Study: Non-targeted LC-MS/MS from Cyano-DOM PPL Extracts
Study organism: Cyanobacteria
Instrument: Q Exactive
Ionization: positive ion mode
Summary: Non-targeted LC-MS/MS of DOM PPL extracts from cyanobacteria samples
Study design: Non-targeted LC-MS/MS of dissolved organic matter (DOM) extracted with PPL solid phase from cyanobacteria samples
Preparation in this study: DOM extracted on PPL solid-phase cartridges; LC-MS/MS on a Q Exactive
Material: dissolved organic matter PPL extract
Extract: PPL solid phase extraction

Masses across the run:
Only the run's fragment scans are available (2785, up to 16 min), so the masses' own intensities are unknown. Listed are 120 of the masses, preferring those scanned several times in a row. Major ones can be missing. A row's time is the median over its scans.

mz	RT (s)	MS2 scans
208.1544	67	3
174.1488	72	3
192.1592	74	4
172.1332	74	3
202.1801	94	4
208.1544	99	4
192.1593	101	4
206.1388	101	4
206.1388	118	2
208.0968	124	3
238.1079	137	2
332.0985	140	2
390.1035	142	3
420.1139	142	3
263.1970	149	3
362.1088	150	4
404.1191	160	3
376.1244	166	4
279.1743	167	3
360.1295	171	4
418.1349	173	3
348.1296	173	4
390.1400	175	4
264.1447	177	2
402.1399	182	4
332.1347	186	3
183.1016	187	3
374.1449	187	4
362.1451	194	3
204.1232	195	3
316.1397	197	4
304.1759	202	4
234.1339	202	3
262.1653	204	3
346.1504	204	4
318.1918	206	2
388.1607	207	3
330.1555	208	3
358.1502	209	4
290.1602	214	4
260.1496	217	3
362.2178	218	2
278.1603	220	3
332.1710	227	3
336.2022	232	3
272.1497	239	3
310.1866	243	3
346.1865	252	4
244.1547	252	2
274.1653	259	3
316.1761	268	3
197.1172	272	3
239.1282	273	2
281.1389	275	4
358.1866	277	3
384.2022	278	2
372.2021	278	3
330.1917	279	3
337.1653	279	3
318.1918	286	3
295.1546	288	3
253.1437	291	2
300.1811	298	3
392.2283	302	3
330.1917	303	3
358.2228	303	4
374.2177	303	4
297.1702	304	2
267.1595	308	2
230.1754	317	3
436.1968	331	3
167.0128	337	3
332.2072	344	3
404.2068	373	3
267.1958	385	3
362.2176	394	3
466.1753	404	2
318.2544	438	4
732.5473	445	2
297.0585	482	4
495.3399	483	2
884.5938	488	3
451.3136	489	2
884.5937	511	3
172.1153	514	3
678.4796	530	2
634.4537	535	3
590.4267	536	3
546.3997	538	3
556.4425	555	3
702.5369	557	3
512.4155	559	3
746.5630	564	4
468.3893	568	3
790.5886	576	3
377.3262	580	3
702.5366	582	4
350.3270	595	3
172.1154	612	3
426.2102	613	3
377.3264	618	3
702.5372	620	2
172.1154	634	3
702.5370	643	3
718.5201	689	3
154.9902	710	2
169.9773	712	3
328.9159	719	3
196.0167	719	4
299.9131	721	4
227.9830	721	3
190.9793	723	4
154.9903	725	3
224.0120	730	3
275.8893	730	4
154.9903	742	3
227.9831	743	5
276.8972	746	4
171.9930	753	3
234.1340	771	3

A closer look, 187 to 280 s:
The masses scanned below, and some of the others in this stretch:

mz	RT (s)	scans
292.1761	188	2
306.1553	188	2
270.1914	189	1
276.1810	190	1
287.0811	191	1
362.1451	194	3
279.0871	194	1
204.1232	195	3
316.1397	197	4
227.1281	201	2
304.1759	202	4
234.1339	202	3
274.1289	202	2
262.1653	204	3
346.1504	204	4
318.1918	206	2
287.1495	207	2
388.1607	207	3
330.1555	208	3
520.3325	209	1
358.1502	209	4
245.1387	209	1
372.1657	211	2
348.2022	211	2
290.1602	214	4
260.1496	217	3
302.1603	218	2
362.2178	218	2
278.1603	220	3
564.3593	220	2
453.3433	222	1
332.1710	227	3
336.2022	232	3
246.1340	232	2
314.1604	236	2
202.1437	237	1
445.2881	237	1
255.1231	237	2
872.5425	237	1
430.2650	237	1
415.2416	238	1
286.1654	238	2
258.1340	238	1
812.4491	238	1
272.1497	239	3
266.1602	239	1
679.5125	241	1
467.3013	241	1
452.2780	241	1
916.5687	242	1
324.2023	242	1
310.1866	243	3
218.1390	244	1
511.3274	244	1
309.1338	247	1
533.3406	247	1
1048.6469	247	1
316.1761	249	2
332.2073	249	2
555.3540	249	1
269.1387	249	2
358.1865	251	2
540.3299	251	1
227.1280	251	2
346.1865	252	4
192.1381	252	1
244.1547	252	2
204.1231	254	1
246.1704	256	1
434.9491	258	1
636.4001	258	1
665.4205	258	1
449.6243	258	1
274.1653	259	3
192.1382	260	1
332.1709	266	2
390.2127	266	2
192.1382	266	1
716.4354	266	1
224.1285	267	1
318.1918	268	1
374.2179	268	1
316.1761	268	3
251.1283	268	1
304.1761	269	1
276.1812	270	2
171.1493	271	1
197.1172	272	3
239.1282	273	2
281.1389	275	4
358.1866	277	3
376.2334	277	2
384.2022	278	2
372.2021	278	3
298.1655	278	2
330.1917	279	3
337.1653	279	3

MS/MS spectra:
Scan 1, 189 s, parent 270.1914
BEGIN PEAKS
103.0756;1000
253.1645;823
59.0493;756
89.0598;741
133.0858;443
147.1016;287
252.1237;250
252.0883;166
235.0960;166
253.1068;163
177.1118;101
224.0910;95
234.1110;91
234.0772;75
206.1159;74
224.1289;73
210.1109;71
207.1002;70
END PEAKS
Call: Tentatively 2,5,8,11,14-Pentaoxahexadecan-16-ol, COCCOCCOCCOCCOCCO (C11H24O6, [M+NH4]+).
Structure candidates for C11H24O6 [M+NH4]+, most likely first:
- 0.63 2,5,8,11,14-Pentaoxahexadecan-16-ol, COCCOCCOCCOCCOCCO
- 0.37 not listed
Peak formulas, by exact mass:
- 59.0493 C3H7O+
- 89.0598 C4H9O2+
- 103.0756 C5H11O2+
- 133.0858 C6H13O3+
- 147.1016 C7H15O3+
- 177.1118 C8H17O4+
- 253.1645 C11H25O6+

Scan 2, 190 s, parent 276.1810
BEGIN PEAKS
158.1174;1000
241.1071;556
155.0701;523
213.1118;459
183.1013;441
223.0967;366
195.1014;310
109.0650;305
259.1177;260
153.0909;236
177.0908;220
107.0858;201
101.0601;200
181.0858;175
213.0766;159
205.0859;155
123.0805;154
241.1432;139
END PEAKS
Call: Mass differences fit H2O + NH3 to 241.1432. Low-mass fragments fit 101.0601 C5H9O2+. No formula scored well. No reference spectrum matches.

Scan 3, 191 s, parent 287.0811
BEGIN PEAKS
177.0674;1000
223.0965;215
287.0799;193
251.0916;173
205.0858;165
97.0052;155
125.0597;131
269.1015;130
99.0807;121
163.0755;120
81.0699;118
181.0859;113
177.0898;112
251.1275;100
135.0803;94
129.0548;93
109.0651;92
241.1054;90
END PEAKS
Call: Tentatively CCC1(COP(C)(=O)OC)COP(C)(=O)OC1 (C9H20O6P2, [M+H]+).
Structure candidates for C9H20O6P2 [M+H]+, most likely first:
- 0.69 CCC1(COP(C)(=O)OC)COP(C)(=O)OC1
- 0.31 not listed
Peak formulas, by exact mass:
- 81.0699 C6H9+
- 97.0052 CH6O3P+
- 99.0807 C6H11O+
- 109.0651 C7H9O+
- 125.0597 C7H9O2+
- 129.0548 C6H9O3+
- 135.0803 C9H11O+
- 177.0674 C7H14O3P+
- 287.0799 C9H21O6P2+ precursor

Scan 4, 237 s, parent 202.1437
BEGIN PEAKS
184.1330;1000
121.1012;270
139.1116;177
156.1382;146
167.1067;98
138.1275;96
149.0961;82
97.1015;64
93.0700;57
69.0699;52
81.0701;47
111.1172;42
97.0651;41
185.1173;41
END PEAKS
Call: Tentatively 10-amino-10-oxodecanoic acid, NC(=O)CCCCCCCCC(=O)O (C10H19NO3, [M+H]+). Likely class: Fatty Acyls.
Structure candidates for C10H19NO3 [M+H]+, most likely first:
- 0.62 10-amino-10-oxodecanoic acid, NC(=O)CCCCCCCCC(=O)O
- 0.08 8-amino-3,6-dimethyl-8-oxooctanoic acid, CC(CCC(C)CC(=O)O)CC(N)=O
- 0.30 not listed
Peak formulas, by exact mass:
- 69.0699 C5H9+
- 81.0701 C6H9+
- 93.0700 C7H9+
- 97.0651 C6H9O+
- 97.1015 C7H13+
- 111.1172 C8H15+
- 121.1012 C9H13+
- 138.1275 C9H16N+
- 139.1116 C9H15O+
- 149.0961 C10H13O+
- 156.1382 C9H18NO+
- 167.1067 C10H15O2+
- 184.1330 C10H18NO2+
- 185.1173 C10H17O3+

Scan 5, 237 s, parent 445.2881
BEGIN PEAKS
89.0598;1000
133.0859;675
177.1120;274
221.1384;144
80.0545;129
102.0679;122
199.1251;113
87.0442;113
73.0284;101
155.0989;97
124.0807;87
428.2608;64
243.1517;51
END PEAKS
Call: Low-mass fragments fit 89.0598 C4H9O2+, 87.0442 C4H7O2+, 73.0284 C3H5O2+. Often a marker: 89.0598 (polyethylene glycol unit); isomers are possible. No formula scored well. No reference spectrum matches.

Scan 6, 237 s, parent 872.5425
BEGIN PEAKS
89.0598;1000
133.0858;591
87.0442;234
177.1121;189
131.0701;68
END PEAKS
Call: [M+NH4]+ of C38H78O20, probably OCCOCCOCCOCCOCCOCCOCCOCCOCCOCCOCCOCCOCCOCCOCCOCCOCCOCCOCCO. Likely class: Organooxygen compounds.
Structure candidates for C38H78O20 [M+NH4]+, most likely first:
- 0.73 OCCOCCOCCOCCOCCOCCOCCOCCOCCOCCOCCOCCOCCOCCOCCOCCOCCOCCOCCO
- 0.27 not listed
Peak formulas, by exact mass:
- 87.0442 C4H7O2+
- 89.0598 C4H9O2+ from *CCOCCO
- 131.0701 C6H11O3+
- 133.0858 C6H13O3+ from *CCOCCOCCO
- 177.1121 C8H17O4+ from *CCOCCOCCOCCO

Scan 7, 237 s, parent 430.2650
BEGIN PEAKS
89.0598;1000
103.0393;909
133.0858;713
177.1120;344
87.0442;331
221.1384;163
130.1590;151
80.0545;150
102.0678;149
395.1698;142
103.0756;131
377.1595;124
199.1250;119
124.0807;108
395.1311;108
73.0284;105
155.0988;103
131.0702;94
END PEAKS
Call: Ion C18H40NO10+, likely [M+NH4]+ of C18H36O10; structure open.
Structure candidates for C18H36O10 [M+NH4]+, most likely first:
- 0.06 CCOC(=O)COCCOCCOCCOCCOCCOCCOCCO
- 0.06 COC(=O)CCOCCOCCOCCOCCOCCOCCOCCO
- 0.88 not listed
Peak formulas, by exact mass:
- 73.0284 C3H5O2+
- 87.0442 C4H7O2+
- 89.0598 C4H9O2+
- 103.0393 C4H7O3+
- 103.0756 C5H11O2+
- 131.0702 C6H11O3+
- 133.0858 C6H13O3+
- 177.1120 C8H17O4+
- 221.1384 C10H21O5+

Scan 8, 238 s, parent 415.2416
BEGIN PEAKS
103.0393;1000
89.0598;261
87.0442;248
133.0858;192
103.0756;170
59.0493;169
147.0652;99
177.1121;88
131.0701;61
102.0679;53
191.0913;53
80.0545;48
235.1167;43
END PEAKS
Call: Low-mass fragments fit 103.0756 C5H11O2+, 103.0393 C4H7O3+, 89.0598 C4H9O2+, 87.0442 C4H7O2+, 59.0493 C3H7O+. Often a marker: 89.0598 (polyethylene glycol unit); isomers are possible. No formula scored well. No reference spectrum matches.

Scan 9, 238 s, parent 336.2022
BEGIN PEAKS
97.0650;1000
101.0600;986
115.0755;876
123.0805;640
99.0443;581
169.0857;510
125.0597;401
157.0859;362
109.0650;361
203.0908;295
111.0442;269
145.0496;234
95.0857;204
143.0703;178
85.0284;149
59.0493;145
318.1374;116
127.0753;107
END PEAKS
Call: Ion C15H30NO7+, likely [M+NH4]+ of C15H26O7; structure open.
Peak formulas, by exact mass:
- 59.0493 C3H7O+
- 85.0284 C4H5O2+
- 95.0857 C7H11+
- 97.0650 C6H9O+
- 99.0443 C5H7O2+
- 101.0600 C5H9O2+
- 109.0650 C7H9O+
- 111.0442 C6H7O2+
- 115.0755 C6H11O2+
- 123.0805 C8H11O+
- 125.0597 C7H9O2+
- 127.0753 C7H11O2+
- 143.0703 C7H11O3+
- 145.0496 C6H9O4+
- 157.0859 C8H13O3+
- 169.0857 C9H13O3+
- 203.0908 C9H15O5+

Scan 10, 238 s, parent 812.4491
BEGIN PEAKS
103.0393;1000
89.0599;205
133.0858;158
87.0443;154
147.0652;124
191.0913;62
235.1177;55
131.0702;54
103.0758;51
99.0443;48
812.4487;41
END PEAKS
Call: Low-mass fragments fit 103.0758 C5H11O2+, 103.0393 C4H7O3+, 89.0599 C4H9O2+, 87.0443 C4H7O2+. Often a marker: 89.0599 (polyethylene glycol unit); isomers are possible. No formula scored well. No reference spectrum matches.

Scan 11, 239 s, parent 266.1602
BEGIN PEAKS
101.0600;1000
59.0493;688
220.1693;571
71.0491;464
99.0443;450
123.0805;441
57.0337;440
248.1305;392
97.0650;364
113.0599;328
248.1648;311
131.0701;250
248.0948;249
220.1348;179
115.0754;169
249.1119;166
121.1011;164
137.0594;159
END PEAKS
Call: Ion C11H24NO6+, likely [M+NH4]+ of C11H20O6; structure open.
Peak formulas, by exact mass:
- 57.0337 C3H5O+
- 59.0493 C3H7O+
- 71.0491 C4H7O+
- 97.0650 C6H9O+
- 99.0443 C5H7O2+
- 101.0600 C5H9O2+
- 113.0599 C6H9O2+
- 115.0754 C6H11O2+
- 121.1011 C9H13+
- 123.0805 C8H11O+
- 131.0701 C6H11O3+
- 137.0594 C8H9O2+

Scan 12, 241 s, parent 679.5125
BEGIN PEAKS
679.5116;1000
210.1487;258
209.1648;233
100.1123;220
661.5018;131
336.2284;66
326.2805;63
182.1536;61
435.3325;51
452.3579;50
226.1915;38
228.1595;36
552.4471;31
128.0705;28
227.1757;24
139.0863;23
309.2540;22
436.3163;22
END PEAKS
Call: [M+H]+ of C36H66N6O6; a weak lead is O=C1CCCCC(=O)NCCCCCCNC(=O)CCCCC(=O)NCCCCCCNC(=O)CCCCC(=O)NCCCCCCN1 or something close to it. Likely class: Lactams.
Structure candidates for C36H66N6O6 [M+H]+, most likely first:
- 0.35 O=C1CCCCC(=O)NCCCCCCNC(=O)CCCCC(=O)NCCCCCCNC(=O)CCCCC(=O)NCCCCCCN1
- 0.65 not listed
Peak formulas, by exact mass:
- 100.1123 C6H14N+
- 128.0705 C6H10NO2+
- 139.0863 C7H11N2O+
- 182.1536 C11H20NO+
- 209.1648 C12H21N2O+
- 210.1487 C12H20NO2+
- 226.1915 C12H24N3O+
- 227.1757 C12H23N2O2+
- 228.1595 C12H22NO3+
- 309.2540 C18H33N2O2+
- 326.2805 C18H36N3O2+
- 336.2284 C18H30N3O3+
- 435.3325 C24H43N4O3+
- 436.3163 C24H42N3O4+
- 452.3579 C24H46N5O3+
- 552.4471 C30H58N5O4+
- 661.5018 C36H65N6O5+
- 679.5116 C36H67N6O6+ precursor

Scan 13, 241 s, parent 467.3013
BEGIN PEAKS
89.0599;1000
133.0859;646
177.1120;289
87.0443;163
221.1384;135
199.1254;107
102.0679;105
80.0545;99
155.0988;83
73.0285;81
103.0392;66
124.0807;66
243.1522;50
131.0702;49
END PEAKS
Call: Low-mass fragments fit 103.0392 C4H7O3+, 89.0599 C4H9O2+, 87.0443 C4H7O2+, 73.0285 C3H5O2+. Often a marker: 89.0599 (polyethylene glycol unit); isomers are possible. No formula scored well. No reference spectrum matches.

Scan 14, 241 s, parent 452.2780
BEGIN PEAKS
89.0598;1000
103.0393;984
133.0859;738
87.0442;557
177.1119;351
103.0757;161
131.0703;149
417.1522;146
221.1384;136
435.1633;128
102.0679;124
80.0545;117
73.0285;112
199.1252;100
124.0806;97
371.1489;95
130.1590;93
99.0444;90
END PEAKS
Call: Low-mass fragments fit 130.1590 C8H20N+, 103.0757 C5H11O2+, 103.0393 C4H7O3+, 99.0444 C5H7O2+, 89.0598 C4H9O2+, 87.0442 C4H7O2+, 73.0285 C3H5O2+. Often a marker: 89.0598 (polyethylene glycol unit); isomers are possible. Ranked ion formulas (unconfirmed): C21H43NO7P+, score 0.37. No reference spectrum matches.

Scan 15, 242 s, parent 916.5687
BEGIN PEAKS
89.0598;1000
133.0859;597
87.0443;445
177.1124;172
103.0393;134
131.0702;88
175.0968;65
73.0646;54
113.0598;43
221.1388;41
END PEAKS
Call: [M+NH4]+ of C40H82O21, probably OCCOCCOCCOCCOCCOCCOCCOCCOCCOCCOCCOCCOCCOCCOCCOCCOCCOCCOCCOCCO. Likely class: Organooxygen compounds.
Structure candidates for C40H82O21 [M+NH4]+, most likely first:
- 0.76 OCCOCCOCCOCCOCCOCCOCCOCCOCCOCCOCCOCCOCCOCCOCCOCCOCCOCCOCCOCCO
- 0.24 not listed
Peak formulas, by exact mass:
- 73.0646 C4H9O+
- 87.0443 C4H7O2+
- 89.0598 C4H9O2+ from *CCOCCO
- 103.0393 C4H7O3+
- 113.0598 C6H9O2+
- 131.0702 C6H11O3+
- 133.0859 C6H13O3+ from *CCOCCOCCO
- 175.0968 C8H15O4+
- 177.1124 C8H17O4+ from *CCOCCOCCOCCO
- 221.1388 C10H21O5+ from *CCOCCOCCOCCOCCO

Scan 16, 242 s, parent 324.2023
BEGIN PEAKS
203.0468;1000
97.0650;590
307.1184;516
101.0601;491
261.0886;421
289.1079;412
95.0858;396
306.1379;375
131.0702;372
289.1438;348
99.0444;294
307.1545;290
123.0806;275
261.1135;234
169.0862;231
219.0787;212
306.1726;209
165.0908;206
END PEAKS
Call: Ion formula probably C14H30NO7+. A better scan would help confirm this.

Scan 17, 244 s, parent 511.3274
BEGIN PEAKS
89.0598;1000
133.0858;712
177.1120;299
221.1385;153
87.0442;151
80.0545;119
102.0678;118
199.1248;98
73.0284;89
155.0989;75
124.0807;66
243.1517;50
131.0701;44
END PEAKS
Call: Low-mass fragments fit 89.0598 C4H9O2+, 87.0442 C4H7O2+, 73.0284 C3H5O2+. Often a marker: 89.0598 (polyethylene glycol unit); isomers are possible. No formula scored well. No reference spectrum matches.

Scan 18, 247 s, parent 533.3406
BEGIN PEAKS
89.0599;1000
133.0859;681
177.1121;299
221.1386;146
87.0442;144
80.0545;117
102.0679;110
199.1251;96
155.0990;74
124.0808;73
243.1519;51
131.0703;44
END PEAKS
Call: Low-mass fragments fit 89.0599 C4H9O2+, 87.0442 C4H7O2+. Often a marker: 89.0599 (polyethylene glycol unit); isomers are possible. No formula scored well. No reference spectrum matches.

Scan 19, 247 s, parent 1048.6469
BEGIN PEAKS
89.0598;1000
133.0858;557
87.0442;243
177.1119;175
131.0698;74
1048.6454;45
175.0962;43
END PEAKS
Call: Tentatively OCCOCCOCCOCCOCCOCCOCCOCCOCCOCCOCCOCCOCCOCCOCCOCCOCCOCCOCCOCCOCCOCCOCCO (C46H94O24, [M+NH4]+).
Structure candidates for C46H94O24 [M+NH4]+, most likely first:
- 0.67 OCCOCCOCCOCCOCCOCCOCCOCCOCCOCCOCCOCCOCCOCCOCCOCCOCCOCCOCCOCCOCCOCCOCCO
- 0.33 not listed
Peak formulas, by exact mass:
- 87.0442 C4H7O2+
- 89.0598 C4H9O2+
- 131.0698 C6H11O3+
- 133.0858 C6H13O3+
- 175.0962 C8H15O4+
- 177.1119 C8H17O4+
- 1048.6454 C46H98NO24+ precursor

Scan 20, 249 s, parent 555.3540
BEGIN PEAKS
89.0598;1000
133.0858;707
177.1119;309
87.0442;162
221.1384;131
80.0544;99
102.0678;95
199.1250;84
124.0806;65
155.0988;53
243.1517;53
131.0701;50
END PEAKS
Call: Low-mass fragments fit 89.0598 C4H9O2+, 87.0442 C4H7O2+. Often a marker: 89.0598 (polyethylene glycol unit); isomers are possible. No formula scored well. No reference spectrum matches.

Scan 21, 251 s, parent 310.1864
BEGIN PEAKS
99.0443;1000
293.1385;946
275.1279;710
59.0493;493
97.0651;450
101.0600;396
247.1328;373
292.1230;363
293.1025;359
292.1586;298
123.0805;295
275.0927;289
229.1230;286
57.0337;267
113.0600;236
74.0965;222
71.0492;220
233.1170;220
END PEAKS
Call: Ion formula probably C13H28NO7+.

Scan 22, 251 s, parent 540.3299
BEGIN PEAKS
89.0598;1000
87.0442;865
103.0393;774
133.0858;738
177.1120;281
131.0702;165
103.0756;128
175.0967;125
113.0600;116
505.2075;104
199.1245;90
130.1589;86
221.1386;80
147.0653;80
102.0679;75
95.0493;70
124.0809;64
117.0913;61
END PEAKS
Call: Low-mass fragments fit 130.1589 C8H20N+, 117.0913 C6H13O2+, 113.0600 C6H9O2+, 103.0756 C5H11O2+, 103.0393 C4H7O3+, 95.0493 C6H7O+, 89.0598 C4H9O2+, 87.0442 C4H7O2+. Often a marker: 89.0598 (polyethylene glycol unit); isomers are possible. Ranked ion formulas (unconfirmed): C25H51NO9P+, score 0.45. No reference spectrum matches.

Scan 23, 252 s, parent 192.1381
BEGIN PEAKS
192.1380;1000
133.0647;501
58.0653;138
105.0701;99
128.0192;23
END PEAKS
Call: The ion is C12H18NO+.
Peak formulas, by exact mass:
- 58.0653 C3H8N+
- 105.0701 C8H9+
- 133.0647 C9H9O+
- 192.1380 C12H18NO+ precursor

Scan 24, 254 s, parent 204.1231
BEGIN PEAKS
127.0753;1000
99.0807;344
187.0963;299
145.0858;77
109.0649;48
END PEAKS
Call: The ion is C9H18NO4+.
Peak formulas, by exact mass:
- 99.0807 C6H11O+
- 109.0649 C7H9O+
- 127.0753 C7H11O2+
- 145.0858 C7H13O3+
- 187.0963 C9H15O4+

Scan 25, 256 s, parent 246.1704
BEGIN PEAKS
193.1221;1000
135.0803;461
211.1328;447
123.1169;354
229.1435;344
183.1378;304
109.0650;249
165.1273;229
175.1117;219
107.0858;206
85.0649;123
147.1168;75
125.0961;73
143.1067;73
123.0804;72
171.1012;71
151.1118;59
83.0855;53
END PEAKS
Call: The ion is C12H24NO4+.
Peak formulas, by exact mass:
- 83.0855 C6H11+
- 85.0649 C5H9O+
- 107.0858 C8H11+
- 109.0650 C7H9O+
- 123.0804 C8H11O+
- 123.1169 C9H15+
- 125.0961 C8H13O+
- 135.0803 C9H11O+
- 143.1067 C8H15O2+
- 147.1168 C11H15+
- 151.1118 C10H15O+
- 165.1273 C11H17O+
- 171.1012 C9H15O3+
- 175.1117 C12H15O+
- 183.1378 C11H19O2+
- 193.1221 C12H17O2+
- 211.1328 C12H19O3+
- 229.1435 C12H21O4+

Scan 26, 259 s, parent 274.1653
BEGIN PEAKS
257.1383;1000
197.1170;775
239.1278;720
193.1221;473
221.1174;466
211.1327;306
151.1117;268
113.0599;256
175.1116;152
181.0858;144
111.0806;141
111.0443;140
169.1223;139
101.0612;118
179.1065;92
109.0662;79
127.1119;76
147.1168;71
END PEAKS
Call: Ion C13H24NO5+, likely [M+NH4]+ of C13H20O5; structure open.
Structure candidates for C13H20O5 [M+NH4]+, most likely first:
- 0.37 CC1CC(C)(C2OC(=O)C(C)C(O)C2C)OC1=O
- 0.08 CC(=O)C1(C)CC2(O)CC(C)(C(C)=O)OC2(C)O1
- 0.55 not listed
Peak formulas, by exact mass:
- 111.0443 C6H7O2+
- 111.0806 C7H11O+
- 113.0599 C6H9O2+
- 127.1119 C8H15O+
- 147.1168 C11H15+
- 151.1117 C10H15O+
- 169.1223 C10H17O2+
- 175.1116 C12H15O+
- 179.1065 C11H15O2+
- 181.0858 C10H13O3+
- 193.1221 C12H17O2+
- 197.1170 C11H17O3+
- 211.1327 C12H19O3+
- 221.1174 C13H17O3+
- 239.1278 C13H19O4+
- 257.1383 C13H21O5+

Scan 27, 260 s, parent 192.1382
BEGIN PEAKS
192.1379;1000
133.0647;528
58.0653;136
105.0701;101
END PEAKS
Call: The ion is C12H18NO+.
Peak formulas, by exact mass:
- 58.0653 C3H8N+
- 105.0701 C8H9+
- 133.0647 C9H9O+
- 192.1379 C12H18NO+ precursor

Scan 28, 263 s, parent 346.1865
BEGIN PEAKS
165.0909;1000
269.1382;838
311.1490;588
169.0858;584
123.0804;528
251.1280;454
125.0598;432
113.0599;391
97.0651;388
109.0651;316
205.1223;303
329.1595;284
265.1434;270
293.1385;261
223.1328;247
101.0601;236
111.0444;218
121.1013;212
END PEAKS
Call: The ion is C16H28NO7+.
Peak formulas, by exact mass:
- 97.0651 C6H9O+
- 101.0601 C5H9O2+
- 109.0651 C7H9O+
- 111.0444 C6H7O2+
- 113.0599 C6H9O2+
- 121.1013 C9H13+
- 123.0804 C8H11O+
- 125.0598 C7H9O2+
- 165.0909 C10H13O2+
- 169.0858 C9H13O3+
- 205.1223 C13H17O2+
- 223.1328 C13H19O3+
- 251.1280 C14H19O4+
- 265.1434 C15H21O4+
- 269.1382 C14H21O5+
- 293.1385 C16H21O5+
- 311.1490 C16H23O6+
- 329.1595 C16H25O7+

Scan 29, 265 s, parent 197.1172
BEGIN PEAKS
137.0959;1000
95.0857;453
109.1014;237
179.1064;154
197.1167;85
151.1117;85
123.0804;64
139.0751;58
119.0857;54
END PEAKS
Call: The ion is C11H17O3+.
Peak formulas, by exact mass:
- 95.0857 C7H11+
- 109.1014 C8H13+
- 119.0857 C9H11+
- 123.0804 C8H11O+
- 137.0959 C9H13O+
- 139.0751 C8H11O2+
- 151.1117 C10H15O+
- 179.1064 C11H15O2+
- 197.1167 C11H17O3+ precursor

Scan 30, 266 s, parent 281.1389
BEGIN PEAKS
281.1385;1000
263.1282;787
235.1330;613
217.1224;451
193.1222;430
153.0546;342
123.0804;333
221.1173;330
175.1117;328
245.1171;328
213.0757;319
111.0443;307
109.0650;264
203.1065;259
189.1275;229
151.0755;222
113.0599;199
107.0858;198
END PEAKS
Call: The ion is C15H21O5+.
Peak formulas, by exact mass:
- 107.0858 C8H11+
- 109.0650 C7H9O+
- 111.0443 C6H7O2+
- 113.0599 C6H9O2+
- 123.0804 C8H11O+
- 151.0755 C9H11O2+
- 153.0546 C8H9O3+
- 175.1117 C12H15O+
- 189.1275 C13H17O+
- 193.1222 C12H17O2+
- 203.1065 C13H15O2+
- 213.0757 C10H13O5+
- 217.1224 C14H17O2+
- 221.1173 C13H17O3+
- 235.1330 C14H19O3+
- 245.1171 C15H17O3+
- 263.1282 C15H19O4+
- 281.1385 C15H21O5+ precursor

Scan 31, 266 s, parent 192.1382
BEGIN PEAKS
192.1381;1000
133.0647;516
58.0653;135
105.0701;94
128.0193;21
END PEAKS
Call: The ion is C12H18NO+.
Peak formulas, by exact mass:
- 58.0653 C3H8N+
- 105.0701 C8H9+
- 133.0647 C9H9O+
- 192.1381 C12H18NO+ precursor

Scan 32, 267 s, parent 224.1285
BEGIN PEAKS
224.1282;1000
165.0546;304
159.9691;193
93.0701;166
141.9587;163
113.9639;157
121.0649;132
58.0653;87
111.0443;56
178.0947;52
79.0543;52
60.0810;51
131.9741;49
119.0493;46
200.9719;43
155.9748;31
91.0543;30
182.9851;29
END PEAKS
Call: The ion is C12H18NO3+.
Peak formulas, by exact mass:
- 58.0653 C3H8N+
- 60.0810 C3H10N+
- 79.0543 C6H7+
- 91.0543 C7H7+
- 93.0701 C7H9+
- 111.0443 C6H7O2+
- 119.0493 C8H7O+
- 121.0649 C8H9O+
- 165.0546 C9H9O3+
- 224.1282 C12H18NO3+ precursor

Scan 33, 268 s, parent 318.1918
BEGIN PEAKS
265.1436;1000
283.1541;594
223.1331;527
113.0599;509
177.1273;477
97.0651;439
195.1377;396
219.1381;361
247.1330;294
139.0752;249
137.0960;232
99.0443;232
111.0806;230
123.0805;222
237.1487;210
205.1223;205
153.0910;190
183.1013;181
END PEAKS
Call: Ion C15H28NO6+, likely [M+NH4]+ of C15H24O6; structure open.
Peak formulas, by exact mass:
- 97.0651 C6H9O+
- 99.0443 C5H7O2+
- 111.0806 C7H11O+
- 113.0599 C6H9O2+
- 123.0805 C8H11O+
- 137.0960 C9H13O+
- 139.0752 C8H11O2+
- 153.0910 C9H13O2+
- 177.1273 C12H17O+
- 183.1013 C10H15O3+
- 195.1377 C12H19O2+
- 205.1223 C13H17O2+
- 219.1381 C14H19O2+
- 223.1331 C13H19O3+
- 237.1487 C14H21O3+
- 247.1330 C15H19O3+
- 265.1436 C15H21O4+
- 283.1541 C15H23O5+

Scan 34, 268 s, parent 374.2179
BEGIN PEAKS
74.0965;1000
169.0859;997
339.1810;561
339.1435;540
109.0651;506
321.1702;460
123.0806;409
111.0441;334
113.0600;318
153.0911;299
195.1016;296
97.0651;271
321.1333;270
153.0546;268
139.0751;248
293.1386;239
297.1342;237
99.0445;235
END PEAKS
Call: The ion is C18H32NO7+.
Peak formulas, by exact mass:
- 97.0651 C6H9O+
- 99.0445 C5H7O2+
- 109.0651 C7H9O+
- 111.0441 C6H7O2+
- 113.0600 C6H9O2+
- 123.0806 C8H11O+
- 139.0751 C8H11O2+
- 153.0546 C8H9O3+
- 153.0911 C9H13O2+
- 169.0859 C9H13O3+
- 195.1016 C11H15O3+
- 293.1386 C16H21O5+
- 297.1342 C15H21O6+
- 321.1702 C18H25O5+
- 339.1810 C18H27O6+

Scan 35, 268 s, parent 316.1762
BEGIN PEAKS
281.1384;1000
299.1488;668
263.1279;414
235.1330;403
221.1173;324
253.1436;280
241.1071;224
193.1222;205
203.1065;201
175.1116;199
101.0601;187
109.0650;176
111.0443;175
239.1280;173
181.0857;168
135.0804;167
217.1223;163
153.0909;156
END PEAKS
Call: The ion is C15H26NO6+.
Peak formulas, by exact mass:
- 101.0601 C5H9O2+
- 109.0650 C7H9O+
- 111.0443 C6H7O2+
- 135.0804 C9H11O+
- 153.0909 C9H13O2+
- 175.1116 C12H15O+
- 181.0857 C10H13O3+
- 193.1222 C12H17O2+
- 203.1065 C13H15O2+
- 217.1223 C14H17O2+
- 221.1173 C13H17O3+
- 235.1330 C14H19O3+
- 239.1280 C13H19O4+
- 241.1071 C12H17O5+
- 253.1436 C14H21O4+
- 263.1279 C15H19O4+
- 281.1384 C15H21O5+
- 299.1488 C15H23O6+

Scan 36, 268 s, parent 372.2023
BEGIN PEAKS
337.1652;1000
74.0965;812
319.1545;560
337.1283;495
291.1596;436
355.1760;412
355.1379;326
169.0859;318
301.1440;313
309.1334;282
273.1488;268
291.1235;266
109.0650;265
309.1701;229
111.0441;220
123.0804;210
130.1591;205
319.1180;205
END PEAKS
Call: The ion is C18H30NO7+.
Peak formulas, by exact mass:
- 109.0650 C7H9O+
- 111.0441 C6H7O2+
- 123.0804 C8H11O+
- 169.0859 C9H13O3+
- 273.1488 C17H21O3+
- 291.1235 C16H19O5+
- 291.1596 C17H23O4+
- 301.1440 C18H21O4+
- 309.1334 C16H21O6+
- 309.1701 C17H25O5+
- 319.1545 C18H23O5+
- 337.1652 C18H25O6+
- 355.1760 C18H27O7+

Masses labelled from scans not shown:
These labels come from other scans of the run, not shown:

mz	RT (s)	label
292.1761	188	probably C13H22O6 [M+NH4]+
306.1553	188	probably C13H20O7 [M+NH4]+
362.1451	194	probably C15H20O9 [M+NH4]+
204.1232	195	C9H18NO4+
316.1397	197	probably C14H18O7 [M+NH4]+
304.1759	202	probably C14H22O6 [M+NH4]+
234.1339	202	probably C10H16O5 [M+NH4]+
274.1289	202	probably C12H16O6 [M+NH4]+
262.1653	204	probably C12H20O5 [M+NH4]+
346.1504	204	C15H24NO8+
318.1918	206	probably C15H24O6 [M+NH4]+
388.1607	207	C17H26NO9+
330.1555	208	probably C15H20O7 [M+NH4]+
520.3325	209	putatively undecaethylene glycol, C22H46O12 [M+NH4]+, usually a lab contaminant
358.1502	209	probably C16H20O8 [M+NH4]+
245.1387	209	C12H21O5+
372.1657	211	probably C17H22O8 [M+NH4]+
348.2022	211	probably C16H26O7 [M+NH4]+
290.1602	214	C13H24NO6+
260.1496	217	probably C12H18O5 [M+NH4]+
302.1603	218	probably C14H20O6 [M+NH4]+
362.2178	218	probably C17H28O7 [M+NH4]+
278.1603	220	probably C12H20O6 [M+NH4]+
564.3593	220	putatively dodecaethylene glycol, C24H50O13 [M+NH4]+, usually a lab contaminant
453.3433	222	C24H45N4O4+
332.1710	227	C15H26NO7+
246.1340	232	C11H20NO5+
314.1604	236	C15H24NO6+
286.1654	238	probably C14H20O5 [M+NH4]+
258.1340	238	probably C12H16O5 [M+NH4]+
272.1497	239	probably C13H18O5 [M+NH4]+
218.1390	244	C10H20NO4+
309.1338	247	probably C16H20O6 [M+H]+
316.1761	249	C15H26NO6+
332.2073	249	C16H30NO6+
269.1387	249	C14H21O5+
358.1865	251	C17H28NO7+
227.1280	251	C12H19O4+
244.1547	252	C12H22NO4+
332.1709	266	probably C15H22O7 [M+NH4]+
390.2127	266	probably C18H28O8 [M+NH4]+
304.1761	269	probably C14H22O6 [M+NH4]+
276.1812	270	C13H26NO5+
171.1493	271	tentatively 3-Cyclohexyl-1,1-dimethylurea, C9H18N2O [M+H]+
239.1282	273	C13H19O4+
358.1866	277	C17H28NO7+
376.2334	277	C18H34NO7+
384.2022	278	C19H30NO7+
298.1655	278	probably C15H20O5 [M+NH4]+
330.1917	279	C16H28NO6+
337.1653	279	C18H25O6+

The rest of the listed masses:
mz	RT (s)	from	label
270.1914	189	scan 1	tentatively 2,5,8,11,14-Pentaoxahexadecan-16-ol, C11H24O6 [M+NH4]+, usually a lab contaminant
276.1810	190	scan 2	not assigned
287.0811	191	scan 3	tentatively CCC1(COP(C)(=O)OC)COP(C)(=O)OC1, C9H20O6P2 [M+H]+, usually a lab contaminant
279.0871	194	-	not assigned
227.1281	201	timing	probably [M+H-H2O]+ of the molecule that gives 262.1653 (C12H20O5)
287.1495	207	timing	probably [M+H]+ of the molecule that gives 304.1759 (C14H22O6)
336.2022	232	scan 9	probably C15H26O7 [M+NH4]+
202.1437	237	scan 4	tentatively 10-amino-10-oxodecanoic acid, C10H19NO3 [M+H]+
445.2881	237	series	probably a PEG-type polymer or detergent, one of a series with steps of C2H4O
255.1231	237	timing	probably [M+H]+ of the molecule that gives 272.1497 (C13H18O5)
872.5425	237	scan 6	likely OCCOCCOCCOCCOCCOCCOCCOCCOCCOCCOCCOCCOCCOCCOCCOCCOCCOCCOCCO, C38H78O20 [M+NH4]+, usually a lab contaminant
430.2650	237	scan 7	probably C18H36O10 [M+NH4]+, in a PEG-type series, so probably a contaminant
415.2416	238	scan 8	not assigned
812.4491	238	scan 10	not assigned
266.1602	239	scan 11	probably C11H20O6 [M+NH4]+
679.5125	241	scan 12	tentatively O=C1CCCCC(=O)NCCCCCCNC(=O)CCCCC(=O)NCCCCCCNC(=O)CCCCC(=O)NCCCCCCN1 or an isomer, C36H66N6O6 [M+H]+, usually a lab contaminant
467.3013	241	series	probably a PEG-type polymer or detergent, one of a series with steps of C2H4O
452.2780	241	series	probably a PEG-type polymer or detergent, one of a series with steps of C2H4O
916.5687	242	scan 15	likely OCCOCCOCCOCCOCCOCCOCCOCCOCCOCCOCCOCCOCCOCCOCCOCCOCCOCCOCCOCCO, C40H82O21 [M+NH4]+, usually a lab contaminant
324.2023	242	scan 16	tentatively C14H30NO7+
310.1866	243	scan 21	tentatively C13H28NO7+
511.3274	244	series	probably a PEG-type polymer or detergent, one of a series with steps of C2H4O
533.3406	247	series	probably a PEG-type polymer or detergent, one of a series with steps of C2H4O
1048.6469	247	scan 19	tentatively OCCOCCOCCOCCOCCOCCOCCOCCOCCOCCOCCOCCOCCOCCOCCOCCOCCOCCOCCOCCOCCOCCOCCO, C46H94O24 [M+NH4]+, usually a lab contaminant
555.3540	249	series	probably a PEG-type polymer or detergent, one of a series with steps of C2H4O
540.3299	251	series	probably a PEG-type polymer or detergent, one of a series with steps of C2H4O
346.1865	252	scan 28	C16H28NO7+
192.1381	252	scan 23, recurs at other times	C12H18NO+ (perhaps background, or a peak's tail)
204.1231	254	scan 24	C9H18NO4+
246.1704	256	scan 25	C12H24NO4+
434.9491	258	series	probably a PEG-type polymer or detergent, one of a series with steps of C2H4O
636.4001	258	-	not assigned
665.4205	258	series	probably a PEG-type polymer or detergent, one of a series with steps of C2H4O
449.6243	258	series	probably a PEG-type polymer or detergent, one of a series with steps of C2H4O
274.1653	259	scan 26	probably C13H20O5 [M+NH4]+
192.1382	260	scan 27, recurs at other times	C12H18NO+ (perhaps background, or a peak's tail)
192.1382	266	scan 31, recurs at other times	C12H18NO+ (perhaps background, or a peak's tail)
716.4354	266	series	probably a PEG-type polymer or detergent, one of a series with steps of C2H4O
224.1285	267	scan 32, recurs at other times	C12H18NO3+ (perhaps background, or a peak's tail)
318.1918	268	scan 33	probably C15H24O6 [M+NH4]+
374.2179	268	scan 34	C18H32NO7+
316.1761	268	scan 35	C15H26NO6+
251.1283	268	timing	probably [M+H-2H2O]+ of the molecule that gives 304.1761 (C14H22O6)
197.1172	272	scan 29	C11H17O3+
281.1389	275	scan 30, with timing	probably [M+H]+ of the molecule that gives 298.1655 (C15H20O5)
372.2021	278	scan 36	C18H30NO7+

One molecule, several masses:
- At 202 s, 2 masses probably come from one molecule, C14H22O6: 304.1759 [M+NH4]+ and 287.1495 [M+H]+.
- At 204 s, 2 masses probably come from one molecule, C12H20O5: 262.1653 [M+NH4]+ and 227.1281 [M+H-H2O]+.
- At 239 s, 2 masses probably come from one molecule, C13H18O5: 272.1497 [M+NH4]+ and 255.1231 [M+H]+.
- At 269 s, 2 masses probably come from one molecule, C14H22O6: 304.1761 [M+NH4]+ and 251.1283 [M+H-2H2O]+.
- At 278 s, 2 masses probably come from one molecule, C15H20O5: 298.1655 [M+NH4]+ and 281.1389 [M+H]+.